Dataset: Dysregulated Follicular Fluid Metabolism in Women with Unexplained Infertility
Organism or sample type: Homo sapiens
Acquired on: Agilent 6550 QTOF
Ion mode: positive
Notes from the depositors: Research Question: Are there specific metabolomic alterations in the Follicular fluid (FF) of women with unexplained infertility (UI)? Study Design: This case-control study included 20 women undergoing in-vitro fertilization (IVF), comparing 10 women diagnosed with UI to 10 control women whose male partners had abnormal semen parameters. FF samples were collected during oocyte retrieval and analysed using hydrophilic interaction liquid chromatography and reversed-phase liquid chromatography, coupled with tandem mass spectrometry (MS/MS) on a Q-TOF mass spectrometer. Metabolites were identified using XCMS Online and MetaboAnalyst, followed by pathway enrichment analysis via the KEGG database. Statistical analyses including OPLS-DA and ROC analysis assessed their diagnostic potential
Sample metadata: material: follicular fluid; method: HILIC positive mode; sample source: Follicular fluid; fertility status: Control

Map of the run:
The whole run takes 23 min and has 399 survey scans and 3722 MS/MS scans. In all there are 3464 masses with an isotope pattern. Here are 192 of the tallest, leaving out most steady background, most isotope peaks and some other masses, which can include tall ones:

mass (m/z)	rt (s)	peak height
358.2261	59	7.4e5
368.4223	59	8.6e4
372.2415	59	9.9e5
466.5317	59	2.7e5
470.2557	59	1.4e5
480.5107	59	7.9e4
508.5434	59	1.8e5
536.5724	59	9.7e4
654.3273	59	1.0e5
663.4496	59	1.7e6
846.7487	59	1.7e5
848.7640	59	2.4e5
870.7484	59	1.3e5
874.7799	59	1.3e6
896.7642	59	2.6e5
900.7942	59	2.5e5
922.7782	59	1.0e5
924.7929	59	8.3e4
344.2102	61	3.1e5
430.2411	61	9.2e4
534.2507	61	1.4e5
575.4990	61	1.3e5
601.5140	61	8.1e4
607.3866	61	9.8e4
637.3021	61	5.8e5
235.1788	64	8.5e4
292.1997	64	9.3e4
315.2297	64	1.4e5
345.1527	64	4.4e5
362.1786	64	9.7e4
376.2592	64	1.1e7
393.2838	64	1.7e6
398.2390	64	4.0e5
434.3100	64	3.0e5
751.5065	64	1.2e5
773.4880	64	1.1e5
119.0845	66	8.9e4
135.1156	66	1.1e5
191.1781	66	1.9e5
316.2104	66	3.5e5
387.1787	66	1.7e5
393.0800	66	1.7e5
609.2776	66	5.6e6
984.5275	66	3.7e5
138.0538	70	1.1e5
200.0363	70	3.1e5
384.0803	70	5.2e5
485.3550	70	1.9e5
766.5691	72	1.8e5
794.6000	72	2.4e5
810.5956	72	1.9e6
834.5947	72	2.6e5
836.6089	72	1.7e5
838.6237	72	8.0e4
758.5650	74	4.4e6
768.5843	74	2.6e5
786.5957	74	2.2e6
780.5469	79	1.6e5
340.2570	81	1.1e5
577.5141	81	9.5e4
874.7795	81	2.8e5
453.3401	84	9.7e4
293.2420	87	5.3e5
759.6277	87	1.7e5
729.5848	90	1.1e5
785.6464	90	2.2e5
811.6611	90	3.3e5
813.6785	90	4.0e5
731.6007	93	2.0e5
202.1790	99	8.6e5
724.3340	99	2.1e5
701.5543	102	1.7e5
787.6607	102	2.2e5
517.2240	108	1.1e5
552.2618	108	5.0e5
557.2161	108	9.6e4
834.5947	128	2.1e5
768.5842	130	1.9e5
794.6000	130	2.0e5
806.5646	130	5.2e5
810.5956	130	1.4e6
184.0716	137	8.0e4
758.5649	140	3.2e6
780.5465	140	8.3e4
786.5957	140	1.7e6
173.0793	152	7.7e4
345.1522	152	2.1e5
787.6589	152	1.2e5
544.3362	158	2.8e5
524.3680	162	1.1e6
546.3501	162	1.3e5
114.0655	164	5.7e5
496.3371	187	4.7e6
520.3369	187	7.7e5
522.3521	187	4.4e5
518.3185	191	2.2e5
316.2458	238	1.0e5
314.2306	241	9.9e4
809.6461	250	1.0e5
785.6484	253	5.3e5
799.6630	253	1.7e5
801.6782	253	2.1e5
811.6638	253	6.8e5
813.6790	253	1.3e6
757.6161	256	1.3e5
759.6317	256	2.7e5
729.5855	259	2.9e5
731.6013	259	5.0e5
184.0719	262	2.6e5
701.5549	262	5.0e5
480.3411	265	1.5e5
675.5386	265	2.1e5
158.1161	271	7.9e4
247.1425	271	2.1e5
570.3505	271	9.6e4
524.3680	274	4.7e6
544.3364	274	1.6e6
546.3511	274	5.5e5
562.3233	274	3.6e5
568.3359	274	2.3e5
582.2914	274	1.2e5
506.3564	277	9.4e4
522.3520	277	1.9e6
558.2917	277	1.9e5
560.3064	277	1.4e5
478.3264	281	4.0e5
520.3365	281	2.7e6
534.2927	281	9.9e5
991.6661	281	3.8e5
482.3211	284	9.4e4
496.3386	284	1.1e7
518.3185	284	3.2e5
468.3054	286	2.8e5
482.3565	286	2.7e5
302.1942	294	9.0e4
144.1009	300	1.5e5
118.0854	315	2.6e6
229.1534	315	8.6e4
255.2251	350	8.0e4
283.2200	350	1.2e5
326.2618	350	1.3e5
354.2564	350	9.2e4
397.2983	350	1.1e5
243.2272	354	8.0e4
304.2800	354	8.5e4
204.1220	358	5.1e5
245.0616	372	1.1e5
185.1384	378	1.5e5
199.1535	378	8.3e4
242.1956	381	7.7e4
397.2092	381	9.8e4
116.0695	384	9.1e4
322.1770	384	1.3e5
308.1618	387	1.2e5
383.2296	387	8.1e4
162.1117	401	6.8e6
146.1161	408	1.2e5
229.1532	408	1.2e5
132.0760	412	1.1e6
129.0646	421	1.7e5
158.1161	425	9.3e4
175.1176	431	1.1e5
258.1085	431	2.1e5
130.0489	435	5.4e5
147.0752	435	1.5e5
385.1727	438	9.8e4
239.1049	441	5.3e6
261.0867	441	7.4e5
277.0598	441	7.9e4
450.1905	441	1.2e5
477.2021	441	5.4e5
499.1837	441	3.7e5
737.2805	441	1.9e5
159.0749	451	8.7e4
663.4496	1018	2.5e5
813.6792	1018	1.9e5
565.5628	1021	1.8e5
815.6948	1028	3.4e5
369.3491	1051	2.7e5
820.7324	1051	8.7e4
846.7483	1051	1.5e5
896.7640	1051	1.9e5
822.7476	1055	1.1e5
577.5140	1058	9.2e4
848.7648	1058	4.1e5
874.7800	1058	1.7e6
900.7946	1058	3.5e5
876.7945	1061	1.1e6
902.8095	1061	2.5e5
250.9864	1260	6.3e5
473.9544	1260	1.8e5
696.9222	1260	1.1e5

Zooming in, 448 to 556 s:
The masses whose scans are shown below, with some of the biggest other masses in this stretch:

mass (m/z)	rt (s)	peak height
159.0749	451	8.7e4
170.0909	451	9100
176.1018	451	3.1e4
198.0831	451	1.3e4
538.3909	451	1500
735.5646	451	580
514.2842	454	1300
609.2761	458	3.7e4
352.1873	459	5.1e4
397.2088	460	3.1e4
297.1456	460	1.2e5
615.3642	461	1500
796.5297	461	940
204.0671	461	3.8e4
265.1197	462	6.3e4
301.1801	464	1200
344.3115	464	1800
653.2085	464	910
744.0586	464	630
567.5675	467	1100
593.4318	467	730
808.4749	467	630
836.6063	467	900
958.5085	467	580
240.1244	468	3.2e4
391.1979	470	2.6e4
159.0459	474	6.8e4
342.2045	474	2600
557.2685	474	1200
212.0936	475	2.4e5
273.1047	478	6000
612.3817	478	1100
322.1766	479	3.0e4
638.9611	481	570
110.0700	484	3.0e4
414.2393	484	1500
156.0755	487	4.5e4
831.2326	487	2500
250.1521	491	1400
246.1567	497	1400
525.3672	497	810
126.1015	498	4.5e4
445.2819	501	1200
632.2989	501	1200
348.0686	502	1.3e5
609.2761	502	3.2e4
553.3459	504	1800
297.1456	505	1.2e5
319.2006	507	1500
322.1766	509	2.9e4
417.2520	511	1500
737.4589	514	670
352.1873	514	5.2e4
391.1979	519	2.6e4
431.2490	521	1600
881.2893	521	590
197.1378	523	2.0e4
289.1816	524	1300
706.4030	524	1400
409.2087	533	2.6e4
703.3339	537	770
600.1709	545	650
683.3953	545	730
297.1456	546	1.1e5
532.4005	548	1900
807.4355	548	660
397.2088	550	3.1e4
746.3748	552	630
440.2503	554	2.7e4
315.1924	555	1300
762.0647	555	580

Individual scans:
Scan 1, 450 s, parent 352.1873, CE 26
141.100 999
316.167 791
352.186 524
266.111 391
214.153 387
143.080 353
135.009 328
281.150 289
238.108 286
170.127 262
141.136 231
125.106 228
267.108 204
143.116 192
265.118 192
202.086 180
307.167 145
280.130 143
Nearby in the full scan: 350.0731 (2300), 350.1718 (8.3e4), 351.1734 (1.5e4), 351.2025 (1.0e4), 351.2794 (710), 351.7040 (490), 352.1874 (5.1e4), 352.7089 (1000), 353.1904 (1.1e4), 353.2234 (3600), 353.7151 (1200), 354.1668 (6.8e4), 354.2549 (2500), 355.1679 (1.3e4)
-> Neutral losses: 2 H2O to 316.167, CH3NO to 307.167. Fragments with one fitting formula: 170.127 C8H16N3O+, 143.080 C6H11N2O2+, 125.106 C7H13N2+.

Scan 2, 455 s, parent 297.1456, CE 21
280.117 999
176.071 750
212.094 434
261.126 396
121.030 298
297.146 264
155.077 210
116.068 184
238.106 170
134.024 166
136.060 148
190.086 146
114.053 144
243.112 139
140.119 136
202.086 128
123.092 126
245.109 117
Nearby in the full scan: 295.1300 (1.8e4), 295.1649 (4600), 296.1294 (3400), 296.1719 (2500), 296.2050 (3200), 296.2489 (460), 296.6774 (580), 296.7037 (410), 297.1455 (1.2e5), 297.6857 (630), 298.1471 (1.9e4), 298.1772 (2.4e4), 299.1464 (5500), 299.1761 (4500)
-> No confident match or formula.

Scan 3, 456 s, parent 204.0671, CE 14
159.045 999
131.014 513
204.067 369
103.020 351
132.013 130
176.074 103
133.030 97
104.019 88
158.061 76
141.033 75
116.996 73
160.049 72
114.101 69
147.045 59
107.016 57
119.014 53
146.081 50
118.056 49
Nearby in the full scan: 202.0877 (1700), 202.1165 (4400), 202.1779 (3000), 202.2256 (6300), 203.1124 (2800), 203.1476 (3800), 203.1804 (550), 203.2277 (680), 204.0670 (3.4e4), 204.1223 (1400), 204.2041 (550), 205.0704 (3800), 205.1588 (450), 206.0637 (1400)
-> Tentative composition C8H14NO3S+. This ion alone may not settle the call. Estimated probability 0.69.
Peaks:
  204.067 = C8H14NO3S+ (precursor)
  159.045 = C7H11O2S+ (CH3NO lost)
  146.081 = C6H12NO3+ (C2H2S lost)
  133.030 = C5H9O2S+ (C3H5NO lost)
  103.020 = C4H7OS+

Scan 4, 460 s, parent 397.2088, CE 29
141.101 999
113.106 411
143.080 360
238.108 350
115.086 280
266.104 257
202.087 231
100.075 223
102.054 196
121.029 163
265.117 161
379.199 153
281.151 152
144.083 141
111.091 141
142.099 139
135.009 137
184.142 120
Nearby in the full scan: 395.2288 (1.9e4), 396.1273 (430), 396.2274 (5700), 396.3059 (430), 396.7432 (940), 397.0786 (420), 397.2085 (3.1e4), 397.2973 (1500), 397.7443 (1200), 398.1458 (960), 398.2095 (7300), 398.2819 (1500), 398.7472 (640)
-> Neutral losses: H2O to 379.199. Fragments with one fitting formula: 141.101 C7H13N2O+, 115.086 C5H11N2O+, 102.054 C4H8NO2+, 100.075 C5H10NO+.

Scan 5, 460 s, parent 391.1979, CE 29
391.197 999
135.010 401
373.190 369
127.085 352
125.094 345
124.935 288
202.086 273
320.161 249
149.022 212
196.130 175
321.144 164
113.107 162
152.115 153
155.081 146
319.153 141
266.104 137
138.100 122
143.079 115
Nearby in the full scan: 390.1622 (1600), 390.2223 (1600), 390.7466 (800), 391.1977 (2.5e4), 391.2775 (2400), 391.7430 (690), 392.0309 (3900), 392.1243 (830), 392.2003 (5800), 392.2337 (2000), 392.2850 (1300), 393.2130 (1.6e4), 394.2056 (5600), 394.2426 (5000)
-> Fragments with one fitting formula: 113.107 C6H13N2+.

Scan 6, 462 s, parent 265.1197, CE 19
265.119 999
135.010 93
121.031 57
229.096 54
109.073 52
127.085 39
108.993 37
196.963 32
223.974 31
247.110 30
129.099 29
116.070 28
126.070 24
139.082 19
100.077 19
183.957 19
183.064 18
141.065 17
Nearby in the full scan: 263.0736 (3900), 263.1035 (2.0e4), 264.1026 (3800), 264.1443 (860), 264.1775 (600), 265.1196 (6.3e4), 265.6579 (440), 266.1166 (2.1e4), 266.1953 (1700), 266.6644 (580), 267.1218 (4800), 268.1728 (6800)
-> Tentative composition C10H21N2O4S+. This ion alone may not settle the call.

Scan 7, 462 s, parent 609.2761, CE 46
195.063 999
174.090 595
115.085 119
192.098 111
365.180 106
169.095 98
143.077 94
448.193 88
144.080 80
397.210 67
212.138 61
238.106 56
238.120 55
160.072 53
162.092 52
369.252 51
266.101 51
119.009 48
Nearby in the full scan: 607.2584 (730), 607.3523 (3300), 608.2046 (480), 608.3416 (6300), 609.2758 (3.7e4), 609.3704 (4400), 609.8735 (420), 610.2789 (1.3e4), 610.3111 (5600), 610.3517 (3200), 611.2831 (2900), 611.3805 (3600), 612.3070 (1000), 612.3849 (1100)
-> [M+H]+ of C33H40N2O9: Reserpine, COC(=O)C1C2CC3c4[nH]c5cc(OC)ccc5c4CCN3CC2CC(OC(=O)c2cc(OC)c(OC)c(OC)c2)C1OC, or an isomer much like it. Estimated probability 0.92. Likely class: Corynanthean-type alkaloids.
Candidates for C33H40N2O9 [M+H]+, with the chance of each:
  Reserpine, COC(=O)C1C2CC3c4[nH]c5cc(OC)ccc5c4CCN3CC2CC(OC(=O)c2cc(OC)c(OC)c(OC)c2)C1OC (43%)
  Methoserpidine, COC(=O)C1C2CC3c4[nH]c5ccc(OC)cc5c4CCN3CC2CC(OC(=O)c2cc(OC)c(OC)c(OC)c2)C1OC (9%)
  not listed (48%)
Peaks:
  448.193 = C23H30NO8+
  365.180 = C19H27NO6+•
  238.120 = C16H16NO+
  238.106 = C12H16NO4+
  195.063 = C10H11O4+
  174.090 = C11H12NO+
  169.095 = C8H13N2O2+
  144.080 = C10H10N+
  115.085 = C5H11N2O+

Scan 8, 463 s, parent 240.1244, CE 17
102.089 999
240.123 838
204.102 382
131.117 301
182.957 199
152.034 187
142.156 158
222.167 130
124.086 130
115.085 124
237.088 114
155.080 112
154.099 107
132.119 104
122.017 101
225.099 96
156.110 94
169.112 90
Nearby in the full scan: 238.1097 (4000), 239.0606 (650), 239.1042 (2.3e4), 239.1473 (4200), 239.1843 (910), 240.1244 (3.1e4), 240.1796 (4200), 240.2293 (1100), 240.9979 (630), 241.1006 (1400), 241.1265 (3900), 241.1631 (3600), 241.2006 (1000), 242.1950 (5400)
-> Fragments with one fitting formula: 124.086 C6H10N3+.

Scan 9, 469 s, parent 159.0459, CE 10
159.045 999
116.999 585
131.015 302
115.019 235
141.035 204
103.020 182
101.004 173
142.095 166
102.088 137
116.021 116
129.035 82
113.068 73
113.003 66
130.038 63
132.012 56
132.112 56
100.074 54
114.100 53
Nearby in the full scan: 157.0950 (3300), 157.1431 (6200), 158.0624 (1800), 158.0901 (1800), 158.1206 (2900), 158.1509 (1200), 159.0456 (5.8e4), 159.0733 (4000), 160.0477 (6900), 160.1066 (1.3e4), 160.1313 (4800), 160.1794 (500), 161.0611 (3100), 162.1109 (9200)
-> Neutral losses: H2O to 141.035, C2H4 to 131.015, CH2O to 129.035, C3H6 to 116.999.

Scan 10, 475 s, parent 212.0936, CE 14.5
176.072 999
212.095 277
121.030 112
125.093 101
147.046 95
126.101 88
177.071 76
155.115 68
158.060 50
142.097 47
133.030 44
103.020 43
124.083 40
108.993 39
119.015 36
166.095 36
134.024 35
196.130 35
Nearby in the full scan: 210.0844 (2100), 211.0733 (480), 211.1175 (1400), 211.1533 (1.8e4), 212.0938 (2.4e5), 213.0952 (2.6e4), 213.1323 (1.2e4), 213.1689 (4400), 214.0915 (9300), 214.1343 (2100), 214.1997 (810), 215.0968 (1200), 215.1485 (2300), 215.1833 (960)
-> Neutral losses: 2 H2O to 176.072, C3H9NO2 to 121.030. Ranked ion formulas (unconfirmed): C7H18NO4S+, score 0.24.

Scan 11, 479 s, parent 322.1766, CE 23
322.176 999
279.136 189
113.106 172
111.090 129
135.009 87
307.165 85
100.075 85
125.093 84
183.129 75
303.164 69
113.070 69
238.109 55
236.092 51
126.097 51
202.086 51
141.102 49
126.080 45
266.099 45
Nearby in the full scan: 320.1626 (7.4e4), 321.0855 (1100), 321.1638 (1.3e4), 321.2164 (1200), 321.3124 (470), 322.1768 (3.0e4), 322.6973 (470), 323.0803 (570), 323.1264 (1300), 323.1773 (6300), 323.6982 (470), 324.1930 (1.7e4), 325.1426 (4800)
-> Fragments with one fitting formula: 113.106 C6H13N2+, 113.070 C5H9N2O+, 100.075 C5H10NO+.

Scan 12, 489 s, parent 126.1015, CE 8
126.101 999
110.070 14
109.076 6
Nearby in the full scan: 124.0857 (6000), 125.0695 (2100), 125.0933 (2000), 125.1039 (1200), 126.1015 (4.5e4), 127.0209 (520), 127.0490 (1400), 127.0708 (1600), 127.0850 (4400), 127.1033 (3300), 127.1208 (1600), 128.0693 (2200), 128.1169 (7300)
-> Likely formula C6H11N3 ([M+H]+, ion C6H12N3+). Estimated probability 0.93.
Candidates for C6H11N3 [M+H]+, with the chance of each:
  4-Methylhistamine, Cc1[nH]cnc1CCN (5%)
  1-Methylhistamine, Cn1cnc(CCN)c1 (5%)
  not listed (90%)
Peaks:
  126.101 = C6H12N3+ (precursor)
  110.070 = C5H8N3+ (CH4 lost)

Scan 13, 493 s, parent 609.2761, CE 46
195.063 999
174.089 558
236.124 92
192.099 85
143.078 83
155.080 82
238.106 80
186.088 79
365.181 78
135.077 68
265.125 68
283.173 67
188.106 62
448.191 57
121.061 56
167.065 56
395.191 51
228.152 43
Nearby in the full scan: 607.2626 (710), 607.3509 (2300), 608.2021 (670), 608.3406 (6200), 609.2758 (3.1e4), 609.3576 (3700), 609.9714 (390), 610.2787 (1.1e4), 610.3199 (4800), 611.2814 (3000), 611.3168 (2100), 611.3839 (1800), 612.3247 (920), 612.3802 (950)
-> [M+H]+ of C33H40N2O9: Reserpine, COC(=O)C1C2CC3c4[nH]c5cc(OC)ccc5c4CCN3CC2CC(OC(=O)c2cc(OC)c(OC)c(OC)c2)C1OC, or an isomer much like it. Estimated probability 0.94. Likely class: Corynanthean-type alkaloids.
Candidates for C33H40N2O9 [M+H]+, with the chance of each:
  Reserpine, COC(=O)C1C2CC3c4[nH]c5cc(OC)ccc5c4CCN3CC2CC(OC(=O)c2cc(OC)c(OC)c(OC)c2)C1OC (44%)
  Methoserpidine, COC(=O)C1C2CC3c4[nH]c5ccc(OC)cc5c4CCN3CC2CC(OC(=O)c2cc(OC)c(OC)c(OC)c2)C1OC (9%)
  not listed (47%)
Peaks:
  283.173 = C12H27O7+
  265.125 = C11H21O7+
  238.106 = C12H16NO4+
  195.063 = C10H11O4+
  188.106 = C12H14NO+
  167.065 = C4H11N2O5+
  155.080 = C7H11N2O2+

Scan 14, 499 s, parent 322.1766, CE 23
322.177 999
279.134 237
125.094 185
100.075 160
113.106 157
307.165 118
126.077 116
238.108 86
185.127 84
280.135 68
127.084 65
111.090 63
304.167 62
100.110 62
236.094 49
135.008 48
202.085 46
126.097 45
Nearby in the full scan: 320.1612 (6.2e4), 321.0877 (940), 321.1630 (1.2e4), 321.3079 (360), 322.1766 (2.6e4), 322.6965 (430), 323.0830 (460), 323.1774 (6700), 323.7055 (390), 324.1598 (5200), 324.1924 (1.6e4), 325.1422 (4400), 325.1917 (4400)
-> Neutral losses: H2O to 304.167. Ranked ion formulas (unconfirmed): C13H28N3O4S+, score 0.60. The first would be C13H27N3O4S as [M+H]+. Assuming C13H28N3O4S+: assigned ions: 304.167 C13H26N3O3S+, 279.134 C11H23N2O4S+, 238.108 C9H20NO4S+, 236.094 C9H18NO4S+, 185.127 C9H17N2O2+, 113.106 C6H13N2+, 111.090 C6H11N2+, 100.075 C5H10NO+.

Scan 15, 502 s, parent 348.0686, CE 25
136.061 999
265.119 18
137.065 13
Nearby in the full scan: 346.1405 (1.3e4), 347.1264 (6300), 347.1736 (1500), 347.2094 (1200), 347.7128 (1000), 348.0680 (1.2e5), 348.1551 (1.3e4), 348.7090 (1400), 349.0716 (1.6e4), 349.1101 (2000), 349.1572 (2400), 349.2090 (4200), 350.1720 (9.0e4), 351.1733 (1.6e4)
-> Likely adenosine 5'-monophosphate, Nc1ncnc2c1ncn2C1OC(COP(=O)(O)O)C(O)C1O or a close isomer (C10H14N5O7P, [M+H]+). Estimated probability 0.84.
Candidates for C10H14N5O7P [M+H]+, with the chance of each:
  adenosine 5'-monophosphate, Nc1ncnc2c1ncn2C1OC(COP(=O)(O)O)C(O)C1O (49%)
  not listed (51%)
Peaks:
  136.061 = C5H6N5+

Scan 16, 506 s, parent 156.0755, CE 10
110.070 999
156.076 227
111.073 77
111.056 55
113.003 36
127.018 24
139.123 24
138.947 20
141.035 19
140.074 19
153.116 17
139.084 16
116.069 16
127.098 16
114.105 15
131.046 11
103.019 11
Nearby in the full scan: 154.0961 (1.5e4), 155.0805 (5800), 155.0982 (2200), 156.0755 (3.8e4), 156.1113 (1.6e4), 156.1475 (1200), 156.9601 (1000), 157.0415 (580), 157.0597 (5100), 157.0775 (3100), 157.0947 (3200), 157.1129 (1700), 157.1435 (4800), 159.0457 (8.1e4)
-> [M+H]+ of C6H9N3O2, probably histidine, NC(Cc1c[nH]cn1)C(=O)O. Estimated probability 0.86. Likely class: Carboxylic acids and derivatives. This scan alone may not settle the call.
Candidates for C6H9N3O2 [M+H]+, with the chance of each:
  histidine, NC(Cc1c[nH]cn1)C(=O)O (86%)
  not listed (14%)
Peaks:
  156.076 = C6H10N3O2+ (precursor)
  110.070 = C5H8N3+ histidine immonium

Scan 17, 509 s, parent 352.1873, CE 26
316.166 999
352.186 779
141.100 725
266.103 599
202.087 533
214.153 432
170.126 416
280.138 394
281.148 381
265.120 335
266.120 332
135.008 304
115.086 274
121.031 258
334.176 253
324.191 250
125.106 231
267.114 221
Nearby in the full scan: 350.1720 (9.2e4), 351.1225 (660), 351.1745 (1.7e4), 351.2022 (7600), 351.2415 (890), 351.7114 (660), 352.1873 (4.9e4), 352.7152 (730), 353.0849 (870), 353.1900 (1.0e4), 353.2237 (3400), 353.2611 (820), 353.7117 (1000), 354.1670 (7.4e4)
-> Neutral losses: H2O to 334.176, 2 H2O to 316.166. Fragments with one fitting formula: 125.106 C7H13N2+, 115.086 C5H11N2O+.

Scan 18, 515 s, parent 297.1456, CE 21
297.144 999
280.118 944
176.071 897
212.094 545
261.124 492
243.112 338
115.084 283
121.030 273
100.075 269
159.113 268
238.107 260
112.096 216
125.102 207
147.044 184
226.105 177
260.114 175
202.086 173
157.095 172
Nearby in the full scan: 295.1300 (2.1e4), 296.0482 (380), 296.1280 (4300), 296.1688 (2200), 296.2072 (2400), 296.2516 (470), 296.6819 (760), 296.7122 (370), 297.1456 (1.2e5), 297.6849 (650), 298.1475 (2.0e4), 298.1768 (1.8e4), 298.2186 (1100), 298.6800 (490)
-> Neutral losses: 2 H2O to 261.124. Fragments with one fitting formula: 100.075 C5H10NO+.

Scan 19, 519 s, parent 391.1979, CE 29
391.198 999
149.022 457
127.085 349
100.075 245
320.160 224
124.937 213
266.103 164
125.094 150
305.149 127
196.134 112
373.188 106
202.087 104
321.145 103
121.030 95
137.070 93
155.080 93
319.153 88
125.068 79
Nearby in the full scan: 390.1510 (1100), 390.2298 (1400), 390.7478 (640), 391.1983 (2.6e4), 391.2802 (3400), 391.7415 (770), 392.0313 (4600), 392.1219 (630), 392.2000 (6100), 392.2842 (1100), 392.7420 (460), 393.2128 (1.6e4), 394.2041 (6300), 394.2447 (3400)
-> Neutral losses: H2O to 373.188. Fragments with one fitting formula: 155.080 C7H11N2O2+, 127.085 C6H11N2O+, 100.075 C5H10NO+.

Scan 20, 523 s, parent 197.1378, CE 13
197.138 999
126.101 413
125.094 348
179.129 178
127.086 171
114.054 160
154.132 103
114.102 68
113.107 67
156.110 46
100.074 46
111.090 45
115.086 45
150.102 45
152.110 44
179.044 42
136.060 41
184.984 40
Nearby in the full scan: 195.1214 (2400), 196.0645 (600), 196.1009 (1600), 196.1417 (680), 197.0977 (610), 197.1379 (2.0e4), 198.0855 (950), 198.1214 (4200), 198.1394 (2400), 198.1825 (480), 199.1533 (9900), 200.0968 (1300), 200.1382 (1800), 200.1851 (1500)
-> Neutral losses: HNCO to 154.132. Fragments with one fitting formula: 154.132 C8H16N3+, 127.086 C6H11N2O+, 115.086 C5H11N2O+, 113.107 C6H13N2+, 100.074 C5H10NO+.

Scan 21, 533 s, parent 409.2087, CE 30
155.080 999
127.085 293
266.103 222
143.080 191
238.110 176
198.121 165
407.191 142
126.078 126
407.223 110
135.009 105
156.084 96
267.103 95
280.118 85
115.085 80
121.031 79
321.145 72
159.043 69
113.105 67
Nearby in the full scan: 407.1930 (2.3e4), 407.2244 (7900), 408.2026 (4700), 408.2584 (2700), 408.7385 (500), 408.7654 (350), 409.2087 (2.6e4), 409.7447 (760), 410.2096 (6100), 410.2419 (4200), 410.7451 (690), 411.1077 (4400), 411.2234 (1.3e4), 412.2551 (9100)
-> Fragments with one fitting formula: 155.080 C7H11N2O2+, 143.080 C6H11N2O2+, 115.085 C5H11N2O+.

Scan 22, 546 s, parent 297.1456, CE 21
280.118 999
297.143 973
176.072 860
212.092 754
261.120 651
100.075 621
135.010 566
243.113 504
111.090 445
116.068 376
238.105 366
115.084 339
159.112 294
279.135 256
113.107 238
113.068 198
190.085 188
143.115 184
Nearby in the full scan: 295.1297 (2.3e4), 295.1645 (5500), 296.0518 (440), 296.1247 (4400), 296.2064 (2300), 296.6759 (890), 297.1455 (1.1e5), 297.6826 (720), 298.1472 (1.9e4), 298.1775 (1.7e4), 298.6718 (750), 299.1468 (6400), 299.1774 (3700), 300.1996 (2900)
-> Neutral losses: NH3 to 280.118, H2O to 279.135, 3 H2O to 243.113. Fragments with one fitting formula: 113.107 C6H13N2+, 100.075 C5H10NO+.

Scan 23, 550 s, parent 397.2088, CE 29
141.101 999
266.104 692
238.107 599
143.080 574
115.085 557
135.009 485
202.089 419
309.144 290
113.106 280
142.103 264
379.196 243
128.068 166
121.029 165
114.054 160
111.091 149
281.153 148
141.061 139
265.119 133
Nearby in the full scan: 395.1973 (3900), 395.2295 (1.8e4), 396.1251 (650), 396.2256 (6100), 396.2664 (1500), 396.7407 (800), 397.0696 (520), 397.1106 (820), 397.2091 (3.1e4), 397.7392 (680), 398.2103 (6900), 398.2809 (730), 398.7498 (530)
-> Fragments with one fitting formula: 143.080 C6H11N2O2+, 141.101 C7H13N2O+, 115.085 C5H11N2O+, 114.054 C5H8NO2+, 113.106 C6H13N2+, 111.091 C6H11N2+.

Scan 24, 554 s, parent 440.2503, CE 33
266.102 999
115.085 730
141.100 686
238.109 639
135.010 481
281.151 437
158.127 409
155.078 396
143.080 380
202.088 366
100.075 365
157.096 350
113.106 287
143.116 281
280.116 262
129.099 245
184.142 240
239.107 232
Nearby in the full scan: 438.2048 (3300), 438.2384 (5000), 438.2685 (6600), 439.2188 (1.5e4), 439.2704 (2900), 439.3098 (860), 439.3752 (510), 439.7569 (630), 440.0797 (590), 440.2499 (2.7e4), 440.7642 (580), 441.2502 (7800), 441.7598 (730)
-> Fragments with one fitting formula: 157.096 C7H13N2O2+, 143.080 C6H11N2O2+, 113.106 C6H13N2+, 100.075 C5H10NO+.

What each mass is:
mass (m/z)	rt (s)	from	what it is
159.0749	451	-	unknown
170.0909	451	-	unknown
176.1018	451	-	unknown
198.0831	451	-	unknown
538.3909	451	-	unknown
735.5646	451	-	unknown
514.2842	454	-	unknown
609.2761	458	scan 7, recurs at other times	Reserpine or an isomer, C33H40N2O9 [M+H]+, often an added standard (perhaps background, or a peak's tail)
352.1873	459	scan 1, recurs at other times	unknown (perhaps background, or a peak's tail)
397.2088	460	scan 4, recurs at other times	unknown (perhaps background, or a peak's tail)
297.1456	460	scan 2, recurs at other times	unknown (perhaps background, or a peak's tail)
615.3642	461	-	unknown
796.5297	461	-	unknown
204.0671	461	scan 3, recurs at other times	tentatively C8H14NO3S+ (perhaps background, or a peak's tail)
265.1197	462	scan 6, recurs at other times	tentatively C10H21N2O4S+ (perhaps background, or a peak's tail)
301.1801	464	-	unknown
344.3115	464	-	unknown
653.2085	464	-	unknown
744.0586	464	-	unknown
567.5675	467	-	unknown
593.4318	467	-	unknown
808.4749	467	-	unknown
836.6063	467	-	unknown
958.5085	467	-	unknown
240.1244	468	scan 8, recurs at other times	unknown (perhaps background, or a peak's tail)
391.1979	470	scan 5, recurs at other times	unknown (perhaps background, or a peak's tail)
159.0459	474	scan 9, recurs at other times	unknown (perhaps background, or a peak's tail)
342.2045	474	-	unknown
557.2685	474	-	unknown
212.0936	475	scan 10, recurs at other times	unknown (perhaps background, or a peak's tail)
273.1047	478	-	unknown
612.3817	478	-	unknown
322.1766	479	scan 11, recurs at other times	unknown (perhaps background, or a peak's tail)
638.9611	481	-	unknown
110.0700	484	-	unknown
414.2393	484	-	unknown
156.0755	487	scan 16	likely histidine, C6H9N3O2 [M+H]+
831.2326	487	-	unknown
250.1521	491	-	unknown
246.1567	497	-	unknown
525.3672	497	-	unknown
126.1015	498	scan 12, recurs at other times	probably C6H11N3 [M+H]+ (perhaps background, or a peak's tail)
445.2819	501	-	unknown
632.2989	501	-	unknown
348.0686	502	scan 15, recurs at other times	likely adenosine 5'-monophosphate or an isomer, C10H14N5O7P [M+H]+ (perhaps background, or a peak's tail)
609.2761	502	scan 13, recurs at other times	Reserpine or an isomer, C33H40N2O9 [M+H]+, often an added standard (perhaps background, or a peak's tail)
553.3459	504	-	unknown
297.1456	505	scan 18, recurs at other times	unknown (perhaps background, or a peak's tail)
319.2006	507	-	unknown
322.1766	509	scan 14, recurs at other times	unknown (perhaps background, or a peak's tail)
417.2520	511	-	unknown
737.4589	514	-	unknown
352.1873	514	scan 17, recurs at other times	unknown (perhaps background, or a peak's tail)
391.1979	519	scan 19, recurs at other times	unknown (perhaps background, or a peak's tail)
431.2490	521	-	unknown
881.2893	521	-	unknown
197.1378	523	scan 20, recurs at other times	unknown (perhaps background, or a peak's tail)
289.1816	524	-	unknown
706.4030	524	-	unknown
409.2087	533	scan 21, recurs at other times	unknown (perhaps background, or a peak's tail)
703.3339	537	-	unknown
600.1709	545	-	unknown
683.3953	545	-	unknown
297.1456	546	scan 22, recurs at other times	unknown (perhaps background, or a peak's tail)
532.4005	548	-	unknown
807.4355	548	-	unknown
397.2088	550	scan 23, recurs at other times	unknown (perhaps background, or a peak's tail)
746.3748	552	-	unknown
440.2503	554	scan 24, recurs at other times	unknown (perhaps background, or a peak's tail)
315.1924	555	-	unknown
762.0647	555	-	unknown